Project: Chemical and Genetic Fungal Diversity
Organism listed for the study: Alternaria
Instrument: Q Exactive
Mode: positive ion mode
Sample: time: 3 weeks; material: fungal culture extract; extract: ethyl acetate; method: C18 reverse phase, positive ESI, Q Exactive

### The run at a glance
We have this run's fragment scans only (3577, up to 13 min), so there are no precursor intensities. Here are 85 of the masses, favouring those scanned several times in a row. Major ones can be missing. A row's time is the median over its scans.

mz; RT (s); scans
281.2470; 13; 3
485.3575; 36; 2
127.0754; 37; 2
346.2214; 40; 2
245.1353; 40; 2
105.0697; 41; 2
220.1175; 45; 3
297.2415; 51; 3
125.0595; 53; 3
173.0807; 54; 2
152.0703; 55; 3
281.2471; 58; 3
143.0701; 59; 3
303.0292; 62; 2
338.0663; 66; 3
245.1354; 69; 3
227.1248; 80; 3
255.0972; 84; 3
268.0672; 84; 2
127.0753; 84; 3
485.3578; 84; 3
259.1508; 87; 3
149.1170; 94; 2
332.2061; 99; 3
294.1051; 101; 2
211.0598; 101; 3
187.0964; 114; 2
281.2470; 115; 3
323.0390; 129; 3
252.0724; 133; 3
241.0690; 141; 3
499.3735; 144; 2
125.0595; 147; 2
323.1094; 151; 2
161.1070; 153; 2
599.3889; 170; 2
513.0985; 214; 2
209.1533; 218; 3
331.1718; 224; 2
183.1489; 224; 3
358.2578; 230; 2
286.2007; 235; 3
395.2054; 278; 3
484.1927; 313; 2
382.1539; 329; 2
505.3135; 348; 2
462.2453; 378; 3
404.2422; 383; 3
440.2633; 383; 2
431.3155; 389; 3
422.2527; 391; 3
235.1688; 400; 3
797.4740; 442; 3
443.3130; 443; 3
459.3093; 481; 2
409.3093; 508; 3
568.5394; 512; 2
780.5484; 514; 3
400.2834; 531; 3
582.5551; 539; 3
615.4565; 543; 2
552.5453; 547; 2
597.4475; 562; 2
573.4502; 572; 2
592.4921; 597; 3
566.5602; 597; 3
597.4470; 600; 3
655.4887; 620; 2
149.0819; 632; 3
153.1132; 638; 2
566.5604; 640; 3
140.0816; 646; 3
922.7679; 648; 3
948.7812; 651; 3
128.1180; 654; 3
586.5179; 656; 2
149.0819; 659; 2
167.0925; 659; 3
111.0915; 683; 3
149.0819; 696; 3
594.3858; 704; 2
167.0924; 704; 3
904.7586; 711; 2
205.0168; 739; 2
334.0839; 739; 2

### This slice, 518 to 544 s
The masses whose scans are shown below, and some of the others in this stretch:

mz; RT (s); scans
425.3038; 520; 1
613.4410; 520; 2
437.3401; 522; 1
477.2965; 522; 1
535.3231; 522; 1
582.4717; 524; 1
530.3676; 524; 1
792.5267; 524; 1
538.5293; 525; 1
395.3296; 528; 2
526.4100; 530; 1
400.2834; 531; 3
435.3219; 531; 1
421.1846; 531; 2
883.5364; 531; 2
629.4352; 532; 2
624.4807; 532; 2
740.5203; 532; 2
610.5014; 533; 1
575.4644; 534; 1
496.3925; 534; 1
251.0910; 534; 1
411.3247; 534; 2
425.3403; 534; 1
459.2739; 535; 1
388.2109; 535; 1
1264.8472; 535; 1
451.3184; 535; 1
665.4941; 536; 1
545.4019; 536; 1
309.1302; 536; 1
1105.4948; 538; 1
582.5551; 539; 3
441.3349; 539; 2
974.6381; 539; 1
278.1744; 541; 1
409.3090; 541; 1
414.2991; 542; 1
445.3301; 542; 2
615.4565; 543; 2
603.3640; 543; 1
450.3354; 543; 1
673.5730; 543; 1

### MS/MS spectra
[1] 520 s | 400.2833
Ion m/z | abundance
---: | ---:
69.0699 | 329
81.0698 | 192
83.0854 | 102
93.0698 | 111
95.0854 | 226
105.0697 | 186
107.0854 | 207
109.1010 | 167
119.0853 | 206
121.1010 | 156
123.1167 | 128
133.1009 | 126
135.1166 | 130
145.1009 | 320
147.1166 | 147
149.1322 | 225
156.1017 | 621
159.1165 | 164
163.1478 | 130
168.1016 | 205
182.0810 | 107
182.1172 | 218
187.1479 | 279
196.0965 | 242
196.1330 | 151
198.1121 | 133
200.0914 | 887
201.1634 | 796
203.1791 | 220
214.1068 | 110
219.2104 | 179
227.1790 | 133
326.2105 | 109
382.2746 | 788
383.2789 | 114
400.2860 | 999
Likely formula C25H37NO3 ([M+H]+, ion C25H38NO3+). (p = 0.91).
Peaks: 69.0699: C5H9+; 81.0698: C6H9+; 83.0854: C6H11+; 93.0698: C7H9+; 95.0854: C7H11+; 105.0697: C8H9+; 107.0854: C8H11+; 109.1010: C8H13+; 119.0853: C9H11+; 121.1010: C9H13+; 123.1167: C9H15+; 133.1009: C10H13+; 135.1166: C10H15+; 145.1009: C11H13+; 147.1166: C11H15+; 149.1322: C11H17+; 156.1017: C8H14NO2+; 159.1165: C12H15+; 163.1478: C12H19+; 168.1016: C9H14NO2+; 182.0810: C9H12NO3+; 182.1172: C10H16NO2+; 187.1479: C14H19+; 196.0965: C10H14NO3+; 196.1330: C11H18NO2+; 198.1121: C10H16NO3+; 201.1634: C15H21+ (loss of C10H17NO3); 203.1791: C15H23+ (loss of C10H15NO3); 219.2104: C16H27+ (loss of C9H11NO3); 227.1790: C17H23+ (loss of C8H15NO3); 326.2105: C21H28NO2+ (loss of C4H10O); 382.2746: C25H36NO2+ (loss of H2O); 400.2860: C25H38NO3+ precursor

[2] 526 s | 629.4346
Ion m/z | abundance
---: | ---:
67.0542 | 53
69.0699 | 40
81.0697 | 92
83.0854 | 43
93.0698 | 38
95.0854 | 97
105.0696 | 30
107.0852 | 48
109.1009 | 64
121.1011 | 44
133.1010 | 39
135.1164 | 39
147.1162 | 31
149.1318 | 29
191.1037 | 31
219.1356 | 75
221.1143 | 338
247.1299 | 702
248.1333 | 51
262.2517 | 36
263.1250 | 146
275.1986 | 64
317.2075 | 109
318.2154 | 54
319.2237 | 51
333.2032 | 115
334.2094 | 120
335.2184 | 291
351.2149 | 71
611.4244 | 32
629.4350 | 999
Fragments with one fitting formula: 135.1164 C10H15+, 133.1010 C10H13+, 121.1011 C9H13+, 109.1009 C8H13+, 107.0852 C8H11+, 95.0854 C7H11+, 93.0698 C7H9+, 83.0854 C6H11+, 81.0697 C6H9+, 69.0699 C5H9+, 67.0542 C5H7+.

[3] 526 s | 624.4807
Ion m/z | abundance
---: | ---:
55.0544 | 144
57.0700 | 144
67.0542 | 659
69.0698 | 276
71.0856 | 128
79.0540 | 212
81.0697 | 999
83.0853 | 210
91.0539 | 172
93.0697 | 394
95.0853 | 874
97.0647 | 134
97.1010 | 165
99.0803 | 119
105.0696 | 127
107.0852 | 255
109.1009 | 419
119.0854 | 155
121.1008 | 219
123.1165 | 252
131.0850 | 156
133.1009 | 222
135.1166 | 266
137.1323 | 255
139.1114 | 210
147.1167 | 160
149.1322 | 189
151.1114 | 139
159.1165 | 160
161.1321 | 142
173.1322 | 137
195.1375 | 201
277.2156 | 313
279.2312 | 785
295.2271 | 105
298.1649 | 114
Ion formula probably C36H66NO7+. (p = 0.69).
Chance of each structure for C36H62O7 [M+NH4]+: CCCCCC1OC1CC=CCCCCCCCC(=O)OOOC(=O)CCCCCCCC=CCC1OC1CCCCC (in silico), p=0.12; something else, p=0.88
Peaks: 55.0544: C4H7+; 57.0700: C4H9+; 67.0542: C5H7+; 69.0698: C5H9+; 71.0856: C5H11+; 79.0540: C6H7+; 81.0697: C6H9+; 83.0853: C6H11+; 91.0539: C7H7+; 93.0697: C7H9+; 95.0853: C7H11+; 97.0647: C6H9O+; 97.1010: C7H13+; 99.0803: C6H11O+; 105.0696: C8H9+; 107.0852: C8H11+; 109.1009: C8H13+; 119.0854: C9H11+; 121.1008: C9H13+; 123.1165: C9H15+; 131.0850: C10H11+; 133.1009: C10H13+; 135.1166: C10H15+; 137.1323: C10H17+; 139.1114: C9H15O+; 147.1167: C11H15+; 149.1322: C11H17+; 151.1114: C10H15O+; 159.1165: C12H15+; 161.1321: C12H17+; 173.1322: C13H17+; 195.1375: C12H19O2+; 277.2156: C18H29O2+; 279.2312: C18H31O2+; 295.2271: C18H31O3+; 298.1649: C15H24NO5+

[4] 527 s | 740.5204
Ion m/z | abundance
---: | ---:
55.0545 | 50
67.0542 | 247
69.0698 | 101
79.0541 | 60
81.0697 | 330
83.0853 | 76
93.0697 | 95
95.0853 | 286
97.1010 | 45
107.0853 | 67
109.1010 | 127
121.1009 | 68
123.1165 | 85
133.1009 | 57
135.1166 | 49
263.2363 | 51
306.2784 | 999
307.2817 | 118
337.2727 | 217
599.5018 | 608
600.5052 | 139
PE 36:4, C41H74NO8P, [M+H]+; phosphatidylethanolamine by its class-specific fragments.
Peaks: 55.0545: C4H7+; 67.0542: C5H7+; 69.0698: C5H9+; 79.0541: C6H7+; 81.0697: C6H9+; 83.0853: C6H11+; 93.0697: C7H9+; 95.0853: C7H11+; 97.1010: C7H13+; 107.0853: C8H11+; 109.1010: C8H13+; 121.1009: C9H13+; 123.1165: C9H15+; 133.1009: C10H13+; 135.1166: C10H15+; 263.2363: C18H31O+; 306.2784: C20H36NO+; 337.2727: C21H37O3+; 599.5018: C39H67O4+ (loss of C2H8NO4P)

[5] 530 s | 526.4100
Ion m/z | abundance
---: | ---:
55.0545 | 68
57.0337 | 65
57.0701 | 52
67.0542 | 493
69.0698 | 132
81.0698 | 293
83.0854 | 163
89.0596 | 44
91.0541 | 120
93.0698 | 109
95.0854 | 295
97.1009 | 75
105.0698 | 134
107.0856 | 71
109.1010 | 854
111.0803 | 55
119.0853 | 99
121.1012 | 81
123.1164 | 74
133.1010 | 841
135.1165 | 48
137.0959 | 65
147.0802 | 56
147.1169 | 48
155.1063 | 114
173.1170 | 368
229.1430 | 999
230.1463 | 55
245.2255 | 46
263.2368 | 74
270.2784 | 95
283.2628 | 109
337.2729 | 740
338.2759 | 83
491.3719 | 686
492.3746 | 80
Ion formula probably C30H56NO6+.
Peaks: 55.0545: C4H7+; 57.0337: C3H5O+; 57.0701: C4H9+; 67.0542: C5H7+; 69.0698: C5H9+; 81.0698: C6H9+; 83.0854: C6H11+; 91.0541: C7H7+; 93.0698: C7H9+; 95.0854: C7H11+; 97.1009: C7H13+; 105.0698: C8H9+; 107.0856: C8H11+; 109.1010: C8H13+; 111.0803: C7H11O+; 119.0853: C9H11+; 121.1012: C9H13+; 123.1164: C9H15+; 133.1010: C10H13+; 135.1165: C10H15+; 137.0959: C9H13O+; 147.0802: C10H11O+; 147.1169: C11H15+; 155.1063: C9H15O2+; 173.1170: C9H17O3+; 229.1430: C12H21O4+; 245.2255: C18H29+; 263.2368: C18H31O+; 270.2784: C17H36NO+; 283.2628: C18H35O2+; 337.2729: C21H37O3+ (loss of C9H19NO3); 491.3719: C30H51O5+ (loss of H2O + NH3)

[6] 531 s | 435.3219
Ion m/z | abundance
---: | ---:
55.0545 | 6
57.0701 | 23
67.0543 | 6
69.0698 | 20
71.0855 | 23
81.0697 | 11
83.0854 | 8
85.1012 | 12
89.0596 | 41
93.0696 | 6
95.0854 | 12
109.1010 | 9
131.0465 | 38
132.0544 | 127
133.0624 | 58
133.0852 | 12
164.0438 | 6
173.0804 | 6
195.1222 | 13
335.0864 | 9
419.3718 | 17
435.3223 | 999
Ion formula probably C28H44NaO2+. Another ion of the same compound would help confirm this. (p = 0.74).
Peaks: 55.0545: C4H7+; 57.0701: C4H9+; 67.0543: C5H7+; 69.0698: C5H9+; 71.0855: C5H11+; 81.0697: C6H9+; 83.0854: C6H11+; 85.1012: C6H13+; 93.0696: C7H9+; 95.0854: C7H11+; 109.1010: C8H13+; 131.0465: C7H8NaO+; 133.0624: C7H10NaO+; 435.3223: C28H44NaO2+ precursor

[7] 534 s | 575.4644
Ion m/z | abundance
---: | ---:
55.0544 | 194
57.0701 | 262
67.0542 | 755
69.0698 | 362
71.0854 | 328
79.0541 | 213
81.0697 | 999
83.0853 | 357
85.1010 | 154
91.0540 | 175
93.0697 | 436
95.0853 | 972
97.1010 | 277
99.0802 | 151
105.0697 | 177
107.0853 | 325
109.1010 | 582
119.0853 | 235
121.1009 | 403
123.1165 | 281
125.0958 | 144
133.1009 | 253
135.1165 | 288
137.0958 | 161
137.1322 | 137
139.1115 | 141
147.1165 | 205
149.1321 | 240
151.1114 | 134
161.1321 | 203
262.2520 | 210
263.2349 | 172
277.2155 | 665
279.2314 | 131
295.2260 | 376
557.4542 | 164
Ion formula probably C36H63O5+.
Peaks: 55.0544: C4H7+; 57.0701: C4H9+; 67.0542: C5H7+; 69.0698: C5H9+; 71.0854: C5H11+; 79.0541: C6H7+; 81.0697: C6H9+; 83.0853: C6H11+; 85.1010: C6H13+; 91.0540: C7H7+; 93.0697: C7H9+; 95.0853: C7H11+; 97.1010: C7H13+; 99.0802: C6H11O+; 105.0697: C8H9+; 107.0853: C8H11+; 109.1010: C8H13+; 119.0853: C9H11+; 121.1009: C9H13+; 123.1165: C9H15+; 125.0958: C8H13O+; 133.1009: C10H13+; 135.1165: C10H15+; 137.0958: C9H13O+; 137.1322: C10H17+; 139.1115: C9H15O+; 147.1165: C11H15+; 149.1321: C11H17+; 151.1114: C10H15O+; 161.1321: C12H17+; 277.2155: C18H29O2+; 279.2314: C18H31O2+; 295.2260: C18H31O3+; 557.4542: C36H61O4+ (loss of H2O)

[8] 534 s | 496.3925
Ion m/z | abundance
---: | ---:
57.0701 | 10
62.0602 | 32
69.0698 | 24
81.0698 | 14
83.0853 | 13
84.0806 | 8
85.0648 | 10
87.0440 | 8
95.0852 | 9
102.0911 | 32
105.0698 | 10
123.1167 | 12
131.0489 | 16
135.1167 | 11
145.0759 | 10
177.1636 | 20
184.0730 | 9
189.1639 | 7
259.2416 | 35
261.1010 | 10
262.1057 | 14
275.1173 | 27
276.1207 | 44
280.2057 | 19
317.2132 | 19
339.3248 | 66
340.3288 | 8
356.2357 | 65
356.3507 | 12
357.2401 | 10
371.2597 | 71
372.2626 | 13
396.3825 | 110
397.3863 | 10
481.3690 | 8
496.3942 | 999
Fragments with one fitting formula: 145.0759 C9H9N2+, 135.1167 C10H15+, 123.1167 C9H15+, 105.0698 C8H9+, 102.0911 C5H12NO+, 95.0852 C7H11+, 87.0440 C4H7O2+, 85.0648 C5H9O+, 84.0806 C5H10N+, 83.0853 C6H11+, 81.0698 C6H9+, 69.0698 C5H9+, 62.0602 C2H8NO+, 57.0701 C4H9+.

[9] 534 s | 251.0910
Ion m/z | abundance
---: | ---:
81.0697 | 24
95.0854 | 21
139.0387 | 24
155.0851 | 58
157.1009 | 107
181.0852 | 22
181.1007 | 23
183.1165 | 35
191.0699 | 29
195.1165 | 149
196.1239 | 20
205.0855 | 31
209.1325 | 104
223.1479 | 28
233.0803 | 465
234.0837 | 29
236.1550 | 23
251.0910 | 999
Tentatively Citrinin, CC1=C2C(=COC(C)C2C)C(=O)C(C(=O)O)=C1O or a related isomer (C13H14O5, [M+H]+). (p = 0.63). Likely class: Benzopyrans.
Chance of each structure for C13H14O5 [M+H]+: Citrinin, CC1=C2C(=COC(C)C2C)C(=O)C(C(=O)O)=C1O, p=0.47; something else, p=0.53
Peaks: 81.0697: C6H9+ (loss of C7H6O5); 95.0854: C7H11+ (loss of C6H4O5); 139.0387: C7H7O3+ (loss of C6H8O2); 155.0851: C12H11+ (loss of CH4O5); 181.0852: C10H13O3+ (loss of C3H2O2); 191.0699: C11H11O3+ (loss of C2H4O2); 205.0855: C12H13O3+ (loss of CH2O2); 233.0803: C13H13O4+ (loss of H2O); 251.0910: C13H15O5+ precursor

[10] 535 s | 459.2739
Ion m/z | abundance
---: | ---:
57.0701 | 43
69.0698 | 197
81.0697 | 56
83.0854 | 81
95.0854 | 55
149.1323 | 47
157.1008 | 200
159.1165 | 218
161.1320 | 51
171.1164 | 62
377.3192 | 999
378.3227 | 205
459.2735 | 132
Fragments with one fitting formula: 171.1164 C13H15+, 161.1320 C12H17+, 159.1165 C12H15+, 157.1008 C12H13+, 95.0854 C7H11+, 83.0854 C6H11+, 81.0697 C6H9+, 69.0698 C5H9+. Formula candidates: C28H43OS2+, score 0.11.

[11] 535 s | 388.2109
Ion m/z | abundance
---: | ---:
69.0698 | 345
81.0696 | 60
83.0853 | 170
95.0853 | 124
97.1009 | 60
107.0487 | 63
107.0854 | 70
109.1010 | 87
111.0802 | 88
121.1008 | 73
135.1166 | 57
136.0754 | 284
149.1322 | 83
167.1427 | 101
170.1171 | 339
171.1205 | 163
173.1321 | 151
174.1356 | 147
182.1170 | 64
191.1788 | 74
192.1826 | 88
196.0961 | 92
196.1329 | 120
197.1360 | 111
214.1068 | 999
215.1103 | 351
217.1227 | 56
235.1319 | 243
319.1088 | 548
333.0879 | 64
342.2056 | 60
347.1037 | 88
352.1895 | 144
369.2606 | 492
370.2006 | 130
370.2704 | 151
Likely formula C22H29NO5 ([M+H]+, ion C22H30NO5+). This scan alone may not settle the call. (p = 0.86).
Chance of each structure for C22H29NO5 [M+H]+: CCC(C)CC(C)C=C(C)C(O)=C1C(=O)NC(C(O)c2ccc(O)cc2)C1=O (in silico), p=0.11; something else, p=0.89
Peaks: 69.0698: C5H9+; 81.0696: C6H9+; 83.0853: C6H11+; 95.0853: C7H11+; 97.1009: C7H13+; 107.0487: C7H7O+; 107.0854: C8H11+; 109.1010: C8H13+; 111.0802: C7H11O+; 121.1008: C9H13+; 135.1166: C10H15+; 136.0754: C8H10NO+; 149.1322: C11H17+; 167.1427: C11H19O+; 170.1171: C9H16NO2+; 173.1321: C13H17+; 182.1170: C10H16NO2+; 191.1788: C14H23+ (loss of C8H7NO5); 196.0961: C10H14NO3+ (loss of C12H16O2); 196.1329: C11H18NO2+ (loss of C11H12O3); 214.1068: C10H16NO4+ (loss of C12H14O); 217.1227: C14H17O2+ (loss of C8H13NO3); 235.1319: C14H19O3+ (loss of C8H11NO2); 342.2056: C21H28NO3+ (loss of CH2O2); 352.1895: C22H26NO3+ (loss of 2 H2O); 370.2006: C22H28NO4+ (loss of H2O)

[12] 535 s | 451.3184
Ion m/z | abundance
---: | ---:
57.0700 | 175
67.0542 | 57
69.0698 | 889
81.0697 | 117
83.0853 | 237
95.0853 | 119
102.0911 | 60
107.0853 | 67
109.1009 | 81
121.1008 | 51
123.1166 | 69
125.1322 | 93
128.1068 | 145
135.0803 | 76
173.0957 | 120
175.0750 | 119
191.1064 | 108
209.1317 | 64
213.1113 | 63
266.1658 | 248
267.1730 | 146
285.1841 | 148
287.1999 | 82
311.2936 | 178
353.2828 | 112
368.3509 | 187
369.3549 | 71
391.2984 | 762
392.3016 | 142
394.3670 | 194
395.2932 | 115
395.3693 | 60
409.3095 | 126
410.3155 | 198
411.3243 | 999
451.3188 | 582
Ion formula probably C30H43O3+. (p = 0.78).
Peaks: 57.0700: C4H9+; 67.0542: C5H7+; 69.0698: C5H9+; 81.0697: C6H9+; 83.0853: C6H11+; 95.0853: C7H11+; 107.0853: C8H11+; 109.1009: C8H13+; 121.1008: C9H13+; 123.1166: C9H15+; 125.1322: C9H17+; 135.0803: C9H11O+; 173.0957: C12H13O+; 175.0750: C11H11O2+; 191.1064: C12H15O2+; 209.1317: C16H17+; 266.1658: C19H22O+•; 267.1730: C19H23O+ (loss of C11H20O2); 285.1841: C19H25O2+ (loss of C11H18O); 287.1999: C19H27O2+ (loss of C11H16O); 353.2828: C25H37O+ (loss of C5H6O2); 391.2984: C28H39O+ (loss of C2H4O2); 395.2932: C27H39O2+ (loss of C3H4O); 409.3095: C28H41O2+ (loss of C2H2O); 451.3188: C30H43O3+ precursor

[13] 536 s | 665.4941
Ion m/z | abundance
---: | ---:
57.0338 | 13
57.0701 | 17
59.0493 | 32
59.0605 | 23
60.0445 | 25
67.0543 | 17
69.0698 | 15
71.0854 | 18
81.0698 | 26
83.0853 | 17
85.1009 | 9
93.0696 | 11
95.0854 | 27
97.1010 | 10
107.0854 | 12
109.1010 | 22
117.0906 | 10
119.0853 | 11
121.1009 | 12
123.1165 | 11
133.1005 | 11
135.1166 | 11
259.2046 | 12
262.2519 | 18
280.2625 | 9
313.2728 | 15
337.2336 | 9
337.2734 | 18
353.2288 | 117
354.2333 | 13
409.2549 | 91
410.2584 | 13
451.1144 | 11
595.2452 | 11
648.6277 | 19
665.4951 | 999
Ion formula probably C37H70NaO8+.
Peaks: 57.0338: C3H5O+; 57.0701: C4H9+; 59.0493: C3H7O+; 67.0543: C5H7+; 69.0698: C5H9+; 71.0854: C5H11+; 81.0698: C6H9+; 83.0853: C6H11+; 85.1009: C6H13+; 93.0696: C7H9+; 95.0854: C7H11+; 97.1010: C7H13+; 107.0854: C8H11+; 109.1010: C8H13+; 117.0906: C6H13O2+; 119.0853: C9H11+; 121.1009: C9H13+; 123.1165: C9H15+; 133.1005: C10H13+; 135.1166: C10H15+; 259.2046: C18H27O+; 313.2728: C19H37O3+; 337.2336: C18H34NaO4+; 337.2734: C21H37O3+; 353.2288: C18H34NaO5+; 409.2549: C21H38NaO6+; 665.4951: C37H70NaO8+ precursor

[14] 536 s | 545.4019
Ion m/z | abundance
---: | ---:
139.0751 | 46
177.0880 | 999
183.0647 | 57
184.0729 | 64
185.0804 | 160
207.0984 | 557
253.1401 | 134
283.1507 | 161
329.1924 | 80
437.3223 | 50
Not annotated.

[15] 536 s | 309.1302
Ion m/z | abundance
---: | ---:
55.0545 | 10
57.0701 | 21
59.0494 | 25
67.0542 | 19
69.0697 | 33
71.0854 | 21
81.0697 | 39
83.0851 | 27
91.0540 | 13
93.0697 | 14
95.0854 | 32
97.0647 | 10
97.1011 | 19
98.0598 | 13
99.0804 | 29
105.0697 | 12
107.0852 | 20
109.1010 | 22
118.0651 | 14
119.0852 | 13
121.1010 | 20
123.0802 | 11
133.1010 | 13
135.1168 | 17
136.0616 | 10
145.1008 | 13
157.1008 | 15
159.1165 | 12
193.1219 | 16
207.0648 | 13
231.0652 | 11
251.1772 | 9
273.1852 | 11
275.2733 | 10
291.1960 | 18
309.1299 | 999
Likely formula C14H22O6 ([M+Na]+, ion C14H22NaO6+). (p = 0.73).
Peaks: 55.0545: C4H7+; 57.0701: C4H9+; 59.0494: C3H7O+; 67.0542: C5H7+; 69.0697: C5H9+; 71.0854: C5H11+; 81.0697: C6H9+; 83.0851: C6H11+; 91.0540: C7H7+; 93.0697: C7H9+; 95.0854: C7H11+; 97.0647: C6H9O+; 97.1011: C7H13+; 99.0804: C6H11O+; 105.0697: C8H9+; 107.0852: C8H11+; 109.1010: C8H13+; 119.0852: C9H11+ (loss of C5H11NaO6); 121.1010: C9H13+ (loss of C5H9NaO6); 123.0802: C8H11O+ (loss of C6H11NaO5); 133.1010: C10H13+ (loss of C4H9NaO6); 135.1168: C10H15+ (loss of C4H7NaO6); 145.1008: C11H13+; 157.1008: C12H13+; 159.1165: C12H15+; 193.1219: C12H17O2+ (loss of C2H5NaO4); 207.0648: C11H11O4+; 309.1299: C14H22NaO6+ precursor

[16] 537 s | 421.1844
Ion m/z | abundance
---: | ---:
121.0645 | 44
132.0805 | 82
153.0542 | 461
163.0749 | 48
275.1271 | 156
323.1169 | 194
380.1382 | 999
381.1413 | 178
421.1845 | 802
Likely formula C22H28O8 ([M+H]+, ion C22H29O8+).

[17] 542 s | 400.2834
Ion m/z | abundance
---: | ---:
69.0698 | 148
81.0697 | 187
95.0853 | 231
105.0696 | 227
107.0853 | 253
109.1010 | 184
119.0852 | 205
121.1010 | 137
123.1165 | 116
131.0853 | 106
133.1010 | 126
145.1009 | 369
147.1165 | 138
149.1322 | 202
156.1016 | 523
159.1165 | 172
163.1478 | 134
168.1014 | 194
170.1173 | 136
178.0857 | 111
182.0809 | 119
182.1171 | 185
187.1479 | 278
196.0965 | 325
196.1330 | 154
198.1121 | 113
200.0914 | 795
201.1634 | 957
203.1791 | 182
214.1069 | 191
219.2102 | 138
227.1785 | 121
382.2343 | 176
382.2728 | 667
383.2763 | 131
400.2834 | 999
Likely formula C25H37NO3 ([M+H]+, ion C25H38NO3+). (p = 0.90).
Peaks: 69.0698: C5H9+; 81.0697: C6H9+; 95.0853: C7H11+; 105.0696: C8H9+; 107.0853: C8H11+; 109.1010: C8H13+; 119.0852: C9H11+; 121.1010: C9H13+; 123.1165: C9H15+; 131.0853: C10H11+; 133.1010: C10H13+; 145.1009: C11H13+; 147.1165: C11H15+; 149.1322: C11H17+; 156.1016: C8H14NO2+; 159.1165: C12H15+; 163.1478: C12H19+; 168.1014: C9H14NO2+; 170.1173: C9H16NO2+; 178.0857: C10H12NO2+; 182.0809: C9H12NO3+; 182.1171: C10H16NO2+; 187.1479: C14H19+; 196.0965: C10H14NO3+; 196.1330: C11H18NO2+; 198.1121: C10H16NO3+; 201.1634: C15H21+ (loss of C10H17NO3); 203.1791: C15H23+ (loss of C10H15NO3); 219.2102: C16H27+ (loss of C9H11NO3); 227.1785: C17H23+ (loss of C8H15NO3); 382.2728: C25H36NO2+ (loss of H2O); 400.2834: C25H38NO3+ precursor

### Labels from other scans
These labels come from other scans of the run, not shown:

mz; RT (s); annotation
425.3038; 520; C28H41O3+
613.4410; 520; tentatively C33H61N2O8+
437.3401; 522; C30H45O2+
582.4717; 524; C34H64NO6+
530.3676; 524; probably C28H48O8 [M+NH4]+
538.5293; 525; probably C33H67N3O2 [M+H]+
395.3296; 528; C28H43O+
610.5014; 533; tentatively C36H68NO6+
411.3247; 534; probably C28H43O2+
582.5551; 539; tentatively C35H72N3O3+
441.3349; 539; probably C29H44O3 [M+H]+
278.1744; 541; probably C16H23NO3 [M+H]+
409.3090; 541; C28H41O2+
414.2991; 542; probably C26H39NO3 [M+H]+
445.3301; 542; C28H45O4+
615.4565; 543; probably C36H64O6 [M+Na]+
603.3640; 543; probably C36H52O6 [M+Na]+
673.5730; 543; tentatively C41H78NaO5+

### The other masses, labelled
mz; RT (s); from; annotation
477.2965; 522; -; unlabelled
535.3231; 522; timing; probably [M+Na]+ of the molecule that gives 530.3676 (C28H48O8)
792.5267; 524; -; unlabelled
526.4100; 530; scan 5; tentatively C30H56NO6+
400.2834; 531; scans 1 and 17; probably C25H37NO3 [M+H]+
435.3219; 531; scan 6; tentatively C28H44NaO2+
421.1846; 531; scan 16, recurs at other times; probably C22H28O8 [M+H]+ (perhaps background, or a peak's tail)
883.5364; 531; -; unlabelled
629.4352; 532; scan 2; unlabelled
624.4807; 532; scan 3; tentatively C36H66NO7+
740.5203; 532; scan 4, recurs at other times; PE 36:4, C41H74NO8P [M+H]+ (perhaps background, or a peak's tail)
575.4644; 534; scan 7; tentatively C36H63O5+
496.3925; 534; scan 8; unlabelled
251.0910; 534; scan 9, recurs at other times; tentatively Citrinin or an isomer, C13H14O5 [M+H]+ (perhaps background, or a peak's tail)
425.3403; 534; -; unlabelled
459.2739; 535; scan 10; unlabelled
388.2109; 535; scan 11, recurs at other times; probably C22H29NO5 [M+H]+ (perhaps background, or a peak's tail)
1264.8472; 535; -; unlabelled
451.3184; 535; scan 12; tentatively C30H43O3+
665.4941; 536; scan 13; tentatively C37H70NaO8+
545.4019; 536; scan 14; unlabelled
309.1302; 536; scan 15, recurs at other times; probably C14H22O6 [M+Na]+ (perhaps background, or a peak's tail)
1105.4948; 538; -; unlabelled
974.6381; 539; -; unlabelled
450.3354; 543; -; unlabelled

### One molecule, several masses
- At 524 s, 2 masses probably come from one molecule, C28H48O8: 530.3676 [M+NH4]+ and 535.3231 [M+Na]+.